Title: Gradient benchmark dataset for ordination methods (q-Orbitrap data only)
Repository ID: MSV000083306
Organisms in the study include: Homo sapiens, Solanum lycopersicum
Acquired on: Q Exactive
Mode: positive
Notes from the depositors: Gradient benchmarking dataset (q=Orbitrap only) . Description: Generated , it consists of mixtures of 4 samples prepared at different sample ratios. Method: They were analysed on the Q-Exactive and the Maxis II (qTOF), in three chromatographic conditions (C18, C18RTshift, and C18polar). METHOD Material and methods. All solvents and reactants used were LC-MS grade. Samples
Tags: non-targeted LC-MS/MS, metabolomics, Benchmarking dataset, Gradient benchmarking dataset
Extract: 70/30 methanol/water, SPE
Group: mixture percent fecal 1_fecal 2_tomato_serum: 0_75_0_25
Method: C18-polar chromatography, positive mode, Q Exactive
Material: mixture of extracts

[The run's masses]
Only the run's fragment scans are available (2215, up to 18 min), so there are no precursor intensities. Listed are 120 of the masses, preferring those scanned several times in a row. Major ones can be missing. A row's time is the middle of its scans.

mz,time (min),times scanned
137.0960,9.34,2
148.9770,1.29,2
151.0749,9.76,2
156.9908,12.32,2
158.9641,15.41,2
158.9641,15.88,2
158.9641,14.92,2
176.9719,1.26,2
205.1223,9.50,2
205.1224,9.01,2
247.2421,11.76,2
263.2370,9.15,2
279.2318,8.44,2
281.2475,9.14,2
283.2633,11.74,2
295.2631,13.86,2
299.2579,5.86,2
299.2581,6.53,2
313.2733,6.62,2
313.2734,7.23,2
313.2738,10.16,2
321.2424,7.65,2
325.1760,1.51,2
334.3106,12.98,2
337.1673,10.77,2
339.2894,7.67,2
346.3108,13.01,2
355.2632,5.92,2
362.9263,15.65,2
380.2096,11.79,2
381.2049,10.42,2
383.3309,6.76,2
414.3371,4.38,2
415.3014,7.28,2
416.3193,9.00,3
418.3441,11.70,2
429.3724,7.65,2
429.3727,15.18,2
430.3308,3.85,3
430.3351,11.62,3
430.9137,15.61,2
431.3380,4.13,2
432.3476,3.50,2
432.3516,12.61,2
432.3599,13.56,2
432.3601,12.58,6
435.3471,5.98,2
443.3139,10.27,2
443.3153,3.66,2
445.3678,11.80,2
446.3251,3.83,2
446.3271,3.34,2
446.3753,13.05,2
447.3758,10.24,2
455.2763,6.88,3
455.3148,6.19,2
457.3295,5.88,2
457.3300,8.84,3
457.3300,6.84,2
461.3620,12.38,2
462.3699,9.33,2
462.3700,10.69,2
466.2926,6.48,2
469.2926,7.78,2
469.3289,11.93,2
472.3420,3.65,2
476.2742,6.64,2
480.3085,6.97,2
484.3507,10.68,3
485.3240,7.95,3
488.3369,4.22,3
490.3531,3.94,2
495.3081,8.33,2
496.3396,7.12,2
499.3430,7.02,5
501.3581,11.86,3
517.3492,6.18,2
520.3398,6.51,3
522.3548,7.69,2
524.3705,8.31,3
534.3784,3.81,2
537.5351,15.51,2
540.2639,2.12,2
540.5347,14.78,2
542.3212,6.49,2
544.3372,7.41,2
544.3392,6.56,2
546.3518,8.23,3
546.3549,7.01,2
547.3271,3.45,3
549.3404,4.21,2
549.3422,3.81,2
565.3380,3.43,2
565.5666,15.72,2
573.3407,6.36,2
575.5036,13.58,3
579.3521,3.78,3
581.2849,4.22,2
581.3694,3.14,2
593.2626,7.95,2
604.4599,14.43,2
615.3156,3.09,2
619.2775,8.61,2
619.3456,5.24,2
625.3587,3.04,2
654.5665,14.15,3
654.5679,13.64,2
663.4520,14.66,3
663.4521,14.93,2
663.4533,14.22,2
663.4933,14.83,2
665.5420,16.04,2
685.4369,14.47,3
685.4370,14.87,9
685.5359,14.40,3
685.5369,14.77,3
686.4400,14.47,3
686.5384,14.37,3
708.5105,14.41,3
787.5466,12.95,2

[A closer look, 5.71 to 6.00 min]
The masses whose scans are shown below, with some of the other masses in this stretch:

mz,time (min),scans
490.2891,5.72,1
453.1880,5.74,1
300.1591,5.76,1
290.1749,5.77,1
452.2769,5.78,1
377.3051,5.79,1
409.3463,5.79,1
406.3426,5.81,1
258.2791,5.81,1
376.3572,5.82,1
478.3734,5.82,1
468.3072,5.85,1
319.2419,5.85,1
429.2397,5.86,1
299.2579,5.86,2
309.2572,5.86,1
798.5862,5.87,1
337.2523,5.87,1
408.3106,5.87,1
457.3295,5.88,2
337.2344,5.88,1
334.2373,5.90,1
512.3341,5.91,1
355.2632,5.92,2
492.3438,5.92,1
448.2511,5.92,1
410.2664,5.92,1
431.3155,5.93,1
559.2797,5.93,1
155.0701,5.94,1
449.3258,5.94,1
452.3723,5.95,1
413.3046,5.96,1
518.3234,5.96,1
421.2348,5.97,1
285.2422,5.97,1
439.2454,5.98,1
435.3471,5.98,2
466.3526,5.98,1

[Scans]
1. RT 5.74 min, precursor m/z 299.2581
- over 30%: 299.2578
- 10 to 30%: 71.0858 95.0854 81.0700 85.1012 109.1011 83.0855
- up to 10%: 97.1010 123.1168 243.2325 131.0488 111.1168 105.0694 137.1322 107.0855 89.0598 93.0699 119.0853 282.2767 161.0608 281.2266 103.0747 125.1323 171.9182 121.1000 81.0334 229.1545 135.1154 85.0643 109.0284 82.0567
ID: Ion formula C18H35O3+; adduct and structure open. Estimated probability 0.99.
Peaks: 71.0858: C5H11+; 81.0334: C5H5O+; 81.0700: C6H9+; 83.0855: C6H11+; 85.0643: C5H9O+; 85.1012: C6H13+; 93.0699: C7H9+; 95.0854: C7H11+; 97.1010: C7H13+; 103.0747: C5H11O2+; 105.0694: C8H9+; 107.0855: C8H11+; 109.1011: C8H13+; 111.1168: C8H15+; 119.0853: C9H11+; 123.1168: C9H15+; 125.1323: C9H17+; 137.1322: C10H17+; 243.2325: C15H31O2+; 299.2578: precursor

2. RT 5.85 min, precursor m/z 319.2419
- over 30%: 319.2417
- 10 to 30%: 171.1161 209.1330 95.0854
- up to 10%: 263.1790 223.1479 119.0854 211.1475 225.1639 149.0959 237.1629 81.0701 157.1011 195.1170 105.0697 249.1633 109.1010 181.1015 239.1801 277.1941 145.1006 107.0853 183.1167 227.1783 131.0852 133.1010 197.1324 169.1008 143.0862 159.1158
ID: Ion formula C24H31+; adduct and structure open. Estimated probability 0.90.
Peaks: 81.0701: C6H9+; 95.0854: C7H11+; 105.0697: C8H9+; 107.0853: C8H11+; 109.1010: C8H13+; 119.0854: C9H11+; 131.0852: C10H11+; 133.1010: C10H13+; 143.0862: C11H11+; 145.1006: C11H13+; 157.1011: C12H13+; 159.1158: C12H15+; 169.1008: C13H13+; 171.1161: C13H15+; 181.1015: C14H13+; 183.1167: C14H15+; 195.1170: C15H15+; 197.1324: C15H17+; 209.1330: C16H17+; 211.1475: C16H19+; 223.1479: C17H19+; 225.1639: C17H21+; 237.1629: C18H21+; 239.1801: C18H23+; 249.1633: C19H21+; 263.1790: C20H23+; 277.1941: C21H25+; 319.2417: precursor

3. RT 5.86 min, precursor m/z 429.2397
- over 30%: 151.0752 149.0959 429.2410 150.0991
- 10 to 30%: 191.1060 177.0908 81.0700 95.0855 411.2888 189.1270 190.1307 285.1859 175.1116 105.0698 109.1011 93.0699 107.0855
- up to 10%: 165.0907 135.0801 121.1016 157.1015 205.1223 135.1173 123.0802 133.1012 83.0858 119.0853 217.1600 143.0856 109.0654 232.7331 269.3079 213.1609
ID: [M+K]+ of C24H38O4; best candidate, uncertain: 12-Ketolithocholic acid, CC(CCC(=O)O)C1CCC2C3CCC4CC(O)CCC4(C)C3CC(=O)C12C. Another ion of the same compound would help confirm this. Estimated probability 0.57.
Peaks: 81.0700: C6H9+; 83.0858: C6H11+; 93.0699: C7H9+; 95.0855: C7H11+; 105.0698: C8H9+; 107.0855: C8H11+; 109.0654: C7H9O+; 109.1011: C8H13+; 119.0853: C9H11+; 121.1016: C9H13+; 123.0802: C8H11O+; 133.1012: C10H13+; 135.0801: C9H11O+; 135.1173: C10H15+; 143.0856: C11H11+; 149.0959: C10H13O+; 151.0752: C9H11O2+; 157.1015: C12H13+; 165.0907: C10H13O2+; 175.1116: C12H15O+; 177.0908: C11H13O2+; 189.1270: C13H17O+; 191.1060: C12H15O2+; 205.1223: C13H17O2+; 429.2410: precursor

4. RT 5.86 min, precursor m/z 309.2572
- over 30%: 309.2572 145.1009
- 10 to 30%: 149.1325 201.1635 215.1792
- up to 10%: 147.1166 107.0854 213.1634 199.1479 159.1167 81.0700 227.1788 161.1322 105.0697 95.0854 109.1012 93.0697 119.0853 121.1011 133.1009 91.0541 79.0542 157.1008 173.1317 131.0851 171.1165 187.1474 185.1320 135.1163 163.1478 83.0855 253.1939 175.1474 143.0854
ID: Ion formula C23H33+; adduct and structure open. Another ion of the same compound would help confirm this. Estimated probability 0.92.
Peaks: 79.0542: C6H7+; 81.0700: C6H9+; 91.0541: C7H7+; 93.0697: C7H9+; 95.0854: C7H11+; 105.0697: C8H9+; 107.0854: C8H11+; 109.1012: C8H13+; 119.0853: C9H11+; 121.1011: C9H13+; 131.0851: C10H11+; 133.1009: C10H13+; 135.1163: C10H15+; 145.1009: C11H13+; 147.1166: C11H15+; 149.1325: C11H17+; 157.1008: C12H13+; 159.1167: C12H15+; 161.1322: C12H17+; 163.1478: C12H19+; 171.1165: C13H15+; 173.1317: C13H17+; 185.1320: C14H17+; 187.1474: C14H19+; 199.1479: C15H19+; 201.1635: C15H21+; 213.1634: C16H21+; 215.1792: C16H23+; 227.1788: C17H23+; 309.2572: precursor

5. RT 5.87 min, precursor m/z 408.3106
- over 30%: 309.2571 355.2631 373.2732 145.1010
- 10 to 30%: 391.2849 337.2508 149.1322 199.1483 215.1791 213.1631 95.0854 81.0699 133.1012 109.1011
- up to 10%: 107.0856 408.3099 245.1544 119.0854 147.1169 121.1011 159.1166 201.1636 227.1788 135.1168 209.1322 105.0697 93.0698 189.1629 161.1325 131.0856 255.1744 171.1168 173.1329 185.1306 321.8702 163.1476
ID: Comes out with scan 3, and together they fit one molecule, C24H38O4, as [M+K]+ there and [M+NH4]+ here. C24H38O4, [M+NH4]+: 12-Ketolithocholic acid or an isomer (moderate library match). CC(CCC(=O)O)C1CCC2C3CCC4CC(O)CCC4(C)C3CC(=O)C12C.
Peaks: 81.0699: C6H9+; 93.0698: C7H9+; 95.0854: C7H11+; 105.0697: C8H9+; 107.0856: C8H11+; 109.1011: C8H13+; 119.0854: C9H11+; 121.1011: C9H13+; 131.0856: C10H11+; 133.1012: C10H13+; 135.1168: C10H15+; 145.1010: C11H13+; 147.1169: C11H15+; 149.1322: C11H17+; 159.1166: C12H15+; 161.1325: C12H17+; 163.1476: C12H19+; 171.1168: C13H15+; 173.1329: C13H17+; 199.1483: C15H19+; 201.1636: C15H21+; 213.1631: C16H21+; 215.1791: C16H23+; 309.2571: C23H33+; 355.2631: C24H35O2+; 373.2732: C24H37O3+; 391.2849: C24H39O4+; 408.3099: precursor

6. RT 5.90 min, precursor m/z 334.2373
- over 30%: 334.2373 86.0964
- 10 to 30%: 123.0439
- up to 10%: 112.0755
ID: Likely formula C20H31NO3 ([M+H]+, ion C20H32NO3+). Estimated probability 1.00.
Candidates for C20H31NO3 [M+H]+, with the chance of each: O=C(CCCCCCCCc1ccc(O)c(O)c1)N1CCCCC1 (in silico), p=0.21; other, p=0.79
Peaks: 86.0964: C5H12N+; 112.0755: C6H10NO+; 123.0439: C7H7O2+; 334.2373: precursor

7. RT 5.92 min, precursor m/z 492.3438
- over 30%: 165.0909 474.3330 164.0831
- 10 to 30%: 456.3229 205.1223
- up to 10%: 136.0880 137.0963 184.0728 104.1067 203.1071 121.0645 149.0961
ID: Tentative formulas, best first: C27H46N3O5+, score 0.74. If right, neutral C27H45N3O5, [M+H]+. If C27H46N3O5+: assigned ions: 474.3330 C27H44N3O4+, 456.3229 C27H42N3O3+, 205.1223 C13H17O2+, 203.1071 C13H15O2+, 165.0909 C10H13O2+, 149.0961 C10H13O+, 137.0963 C9H13O+, 121.0645 C8H9O+, 104.1067 C5H14NO+. Neutral losses: H2O to 474.3330, 2 H2O to 456.3229.

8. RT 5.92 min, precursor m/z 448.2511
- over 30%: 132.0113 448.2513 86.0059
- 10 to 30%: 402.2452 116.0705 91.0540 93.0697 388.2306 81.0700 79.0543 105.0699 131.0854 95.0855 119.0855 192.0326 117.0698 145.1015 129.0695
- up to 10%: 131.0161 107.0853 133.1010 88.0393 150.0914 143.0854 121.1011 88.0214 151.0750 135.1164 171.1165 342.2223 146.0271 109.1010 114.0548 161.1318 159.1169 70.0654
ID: Ion C25H38NO4S+; neutral C25H37NO4S, RDBE 8; structure open.
Peaks: 70.0654: C4H8N+; 79.0543: C6H7+; 81.0700: C6H9+; 86.0059: C3H4NS+; 88.0214: C3H6NS+; 88.0393: C3H6NO2+; 91.0540: C7H7+; 93.0697: C7H9+; 95.0855: C7H11+; 105.0699: C8H9+; 107.0853: C8H11+; 109.1010: C8H13+; 114.0548: C5H8NO2+; 116.0705: C5H10NO2+; 117.0698: C9H9+; 119.0855: C9H11+; 121.1011: C9H13+; 129.0695: C10H9+; 131.0161: C5H7O2S+; 131.0854: C10H11+; 132.0113: C4H6NO2S+; 133.1010: C10H13+; 135.1164: C10H15+; 143.0854: C11H11+; 145.1015: C11H13+; 146.0271: C5H8NO2S+; 150.0914: C9H12NO+; 151.0750: C9H11O2+; 159.1169: C12H15+; 161.1318: C12H17+; 171.1165: C13H15+; 192.0326: C6H10NO4S+; 388.2306: C23H34NO2S+; 402.2452: C24H36NO2S+; 448.2513: precursor

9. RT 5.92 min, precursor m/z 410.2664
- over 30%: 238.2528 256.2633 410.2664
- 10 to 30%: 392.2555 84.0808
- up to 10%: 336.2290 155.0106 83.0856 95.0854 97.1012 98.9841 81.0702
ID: [M+H]+ of LPE O-14:1, C19H40NO6P. Estimated probability 0.92.
Peaks: 83.0856: C6H11+; 84.0808: C5H10N+; 95.0854: C7H11+; 155.0106: C3H8O5P+; 238.2528: C16H32N+; 256.2633: C16H34NO+; 336.2290: C16H35NO4P+; 392.2555: C19H39NO5P+; 410.2664: precursor

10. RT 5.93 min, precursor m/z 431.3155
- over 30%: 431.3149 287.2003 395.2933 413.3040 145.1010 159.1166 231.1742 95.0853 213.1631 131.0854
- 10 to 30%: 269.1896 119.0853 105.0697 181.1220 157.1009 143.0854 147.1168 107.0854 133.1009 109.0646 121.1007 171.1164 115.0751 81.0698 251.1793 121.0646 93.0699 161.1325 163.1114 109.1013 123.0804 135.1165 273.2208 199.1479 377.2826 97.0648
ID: Level 3: related to the [M+H-2H2O]+ ion of 3a,4b,7a-trihydroxy-5b-cholanoic acid, CC(CCC(=O)O)C1CCC2C3C(O)CC4C(O)C(O)CCC4(C)C3CCC12C, with +C3H6O (+58.0419 Da). Ion formula C27H43O4+. Treat the relationship as a lead only.
Peaks: 95.0853: C7H11+; 105.0697: C8H9+; 107.0854: C8H11+; 109.1013: C8H13+; 119.0853: C9H11+; 121.1007: C9H13+; 131.0854: C10H11+; 133.1009: C10H13+; 135.1165: C10H15+; 143.0854: C11H11+; 145.1010: C11H13+; 147.1168: C11H15+; 157.1009: C12H13+; 159.1166: C12H15+; 161.1325: C12H17+; 163.1114: C11H15O+; 171.1164: C13H15+; 181.1220: C11H17O2+; 199.1479: C15H19+; 213.1631: C16H21+; 231.1742: C16H23O+; 269.1896: C19H25O+; 273.2208: C19H29O+; 287.2003: C19H27O2+; 377.2826: C27H37O+; 395.2933: C27H39O2+; 413.3040: C27H41O3+; 431.3149: precursor

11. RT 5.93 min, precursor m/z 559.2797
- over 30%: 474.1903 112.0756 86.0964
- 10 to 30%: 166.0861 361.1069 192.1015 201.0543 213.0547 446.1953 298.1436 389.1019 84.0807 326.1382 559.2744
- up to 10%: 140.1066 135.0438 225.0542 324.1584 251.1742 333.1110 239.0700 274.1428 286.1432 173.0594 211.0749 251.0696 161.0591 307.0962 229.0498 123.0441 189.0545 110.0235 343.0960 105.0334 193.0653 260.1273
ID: Likely formula C33H38N2O6 ([M+H]+, ion C33H39N2O6+). Estimated probability 0.99. Likely class: Benzodioxoles.
Peaks: 84.0807: C5H10N+; 86.0964: C5H12N+; 112.0756: C6H10NO+; 135.0438: C8H7O2+; 140.1066: C8H14NO+; 161.0591: C10H9O2+; 166.0861: C9H12NO2+; 173.0594: C11H9O2+; 192.1015: C11H14NO2+; 201.0543: C12H9O3+; 211.0749: C14H11O2+; 213.0547: C13H9O3+; 225.0542: C14H9O3+; 239.0700: C15H11O3+; 251.0696: C16H11O3+; 274.1428: C16H20NO3+; 286.1432: C17H20NO3+; 298.1436: C18H20NO3+; 324.1584: C20H22NO3+; 326.1382: C19H20NO4+; 333.1110: C21H17O4+; 361.1069: C22H17O5+; 389.1019: C23H17O6+; 446.1953: C27H28NO5+; 474.1903: C28H28NO6+; 559.2744: precursor

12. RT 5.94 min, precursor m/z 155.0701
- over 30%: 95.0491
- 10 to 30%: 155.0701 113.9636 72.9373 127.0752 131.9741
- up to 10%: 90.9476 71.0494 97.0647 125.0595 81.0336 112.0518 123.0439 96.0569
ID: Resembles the [M+H]+ spectrum of 3,4-Dimethoxy-5-hydroxybenzaldehyde (COc1cc(C=O)cc(O)c1OC, m/z 183.0652); the precursor differs by -CO. Ion C8H11O3+, neutral C8H10O3. The link is tentative.
Peaks: 95.0491: C6H7O+; 123.0439: C7H7O2+; 127.0752: C7H11O2+; 155.0701: precursor

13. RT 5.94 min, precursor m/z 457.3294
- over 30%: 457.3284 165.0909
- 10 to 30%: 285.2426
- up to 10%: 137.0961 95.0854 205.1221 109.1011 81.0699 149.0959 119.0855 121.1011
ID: Ion formula C27H46NaO4+; adduct and structure open. Another ion of the same compound would help confirm this. Estimated probability 0.95.
Peaks: 81.0699: C6H9+; 95.0854: C7H11+; 109.1011: C8H13+; 137.0961: C9H13O+; 149.0959: C10H13O+; 165.0909: C10H13O2+; 205.1221: C13H17O2+; 285.2426: C17H33O3+; 457.3284: precursor

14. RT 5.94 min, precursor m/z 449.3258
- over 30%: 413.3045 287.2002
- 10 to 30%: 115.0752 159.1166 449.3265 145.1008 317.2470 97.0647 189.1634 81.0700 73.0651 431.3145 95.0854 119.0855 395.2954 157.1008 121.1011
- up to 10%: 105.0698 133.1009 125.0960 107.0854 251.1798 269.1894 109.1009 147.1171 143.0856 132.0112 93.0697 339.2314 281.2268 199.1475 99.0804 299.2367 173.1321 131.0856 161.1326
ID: Ion formula C27H45O5+; adduct and structure open. Estimated probability 1.00.
Peaks: 73.0651: C4H9O+; 81.0700: C6H9+; 93.0697: C7H9+; 95.0854: C7H11+; 97.0647: C6H9O+; 99.0804: C6H11O+; 105.0698: C8H9+; 107.0854: C8H11+; 109.1009: C8H13+; 115.0752: C6H11O2+; 119.0855: C9H11+; 121.1011: C9H13+; 125.0960: C8H13O+; 131.0856: C10H11+; 133.1009: C10H13+; 143.0856: C11H11+; 145.1008: C11H13+; 147.1171: C11H15+; 157.1008: C12H13+; 159.1166: C12H15+; 161.1326: C12H17+; 173.1321: C13H17+; 189.1634: C14H21+; 199.1475: C15H19+; 287.2002: C19H27O2+; 299.2367: C21H31O+; 317.2470: C21H33O2+; 395.2954: C27H39O2+; 413.3045: C27H41O3+; 431.3145: C27H43O4+; 449.3265: precursor

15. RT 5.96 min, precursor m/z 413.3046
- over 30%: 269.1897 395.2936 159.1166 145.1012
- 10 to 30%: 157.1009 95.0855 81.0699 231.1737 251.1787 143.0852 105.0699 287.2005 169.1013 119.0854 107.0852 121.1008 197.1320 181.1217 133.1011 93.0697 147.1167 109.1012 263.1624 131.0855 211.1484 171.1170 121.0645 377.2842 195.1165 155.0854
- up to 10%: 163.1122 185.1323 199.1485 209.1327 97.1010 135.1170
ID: Level 3: related to the [M+H-H2O]+ ion of diosgenin, CC1CCC2(OC1)OC1CC3C4CC=C5CC(O)CCC5(C)C4CCC3(C)C1C2C, with +O (+15.9949 Da). That gives C27H41O3+. The link is tentative.
Peaks: 81.0699: C6H9+; 93.0697: C7H9+; 95.0855: C7H11+; 105.0699: C8H9+; 107.0852: C8H11+; 109.1012: C8H13+; 119.0854: C9H11+; 121.0645: C8H9O+; 121.1008: C9H13+; 131.0855: C10H11+; 133.1011: C10H13+; 135.1170: C10H15+; 143.0852: C11H11+; 145.1012: C11H13+; 147.1167: C11H15+; 155.0854: C12H11+; 157.1009: C12H13+; 159.1166: C12H15+; 163.1122: C11H15O+; 171.1170: C13H15+; 181.1217: C11H17O2+; 185.1323: C14H17+; 199.1485: C15H19+; 231.1737: C16H23O+; 269.1897: C19H25O+; 287.2005: C19H27O2+; 395.2936: C27H39O2+

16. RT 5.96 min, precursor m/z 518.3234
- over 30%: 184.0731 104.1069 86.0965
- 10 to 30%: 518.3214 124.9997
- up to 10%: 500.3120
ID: Fragments are those of a lysophosphatidylcholine. Mass fits LPC 18:3, C26H48NO7P, as [M+H]+.
Peaks: 86.0965: C5H12N+; 104.1069: C5H14NO+; 124.9997: C2H6O4P+; 184.0731: C5H15NO4P+; 500.3120: C26H47NO6P+; 518.3214: precursor

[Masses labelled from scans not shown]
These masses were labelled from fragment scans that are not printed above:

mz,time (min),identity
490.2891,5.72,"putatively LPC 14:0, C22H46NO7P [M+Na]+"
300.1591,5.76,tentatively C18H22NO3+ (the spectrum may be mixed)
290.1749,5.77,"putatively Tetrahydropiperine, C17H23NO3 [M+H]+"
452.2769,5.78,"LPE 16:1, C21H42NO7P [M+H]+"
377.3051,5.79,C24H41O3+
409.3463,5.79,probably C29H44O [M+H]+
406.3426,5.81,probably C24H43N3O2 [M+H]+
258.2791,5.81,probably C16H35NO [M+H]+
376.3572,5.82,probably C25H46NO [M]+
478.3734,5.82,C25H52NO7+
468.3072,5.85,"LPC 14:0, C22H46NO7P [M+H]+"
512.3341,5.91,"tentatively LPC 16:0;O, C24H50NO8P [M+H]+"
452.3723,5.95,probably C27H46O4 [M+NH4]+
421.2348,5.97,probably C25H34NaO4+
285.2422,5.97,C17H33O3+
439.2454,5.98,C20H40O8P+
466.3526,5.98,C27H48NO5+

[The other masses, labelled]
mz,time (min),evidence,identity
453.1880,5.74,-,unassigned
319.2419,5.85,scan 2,C24H31+
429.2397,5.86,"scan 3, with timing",probably [M+K]+ of the molecule that gives 408.3106 (tentatively 12-Ketolithocholic acid or an isomer)
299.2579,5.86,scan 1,C18H35O3+
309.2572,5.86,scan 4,probably C23H33+
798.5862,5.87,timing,probably [2M+NH4]+ of the molecule that gives 408.3106 (tentatively 12-Ketolithocholic acid or an isomer)
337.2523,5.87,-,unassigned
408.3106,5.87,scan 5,"tentatively 12-Ketolithocholic acid or an isomer, C24H38O4 [M+NH4]+"
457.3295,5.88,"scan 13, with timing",probably [M+Na]+ of the molecule that gives 452.3723 (C27H46O4)
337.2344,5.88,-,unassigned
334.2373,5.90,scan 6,probably C20H31NO3 [M+H]+
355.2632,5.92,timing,probably [M+H-2H2O]+ of the molecule that gives 408.3106 (tentatively 12-Ketolithocholic acid or an isomer)
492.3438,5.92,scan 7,unassigned
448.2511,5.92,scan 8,C25H38NO4S+
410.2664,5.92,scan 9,"LPE O-14:1, C19H40NO6P [M+H]+"
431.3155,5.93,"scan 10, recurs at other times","C27H43O4+ (perhaps background, or a peak's tail)"
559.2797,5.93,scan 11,probably C33H38N2O6 [M+H]+
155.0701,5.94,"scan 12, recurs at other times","probably C8H10O3 [M+H]+ (perhaps background, or a peak's tail)"
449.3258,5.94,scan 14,C27H45O5+
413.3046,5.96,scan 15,C27H41O3+
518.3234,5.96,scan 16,"LPC 18:3, C26H48NO7P [M+H]+"
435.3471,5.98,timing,probably [M+H]+ of the molecule that gives 452.3723 (C27H46O4)

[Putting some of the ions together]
- At 5.87 min, 4 masses probably come from one molecule, tentatively 12-Ketolithocholic acid or an isomer (C24H38O4): 408.3106 [M+NH4]+, 429.2397 [M+K]+, 355.2632 [M+H-2H2O]+ and 798.5862 [2M+NH4]+.
- At 5.95 min, 3 masses probably come from one molecule, C27H46O4: 452.3723 [M+NH4]+, 435.3471 [M+H]+ and 457.3295 [M+Na]+.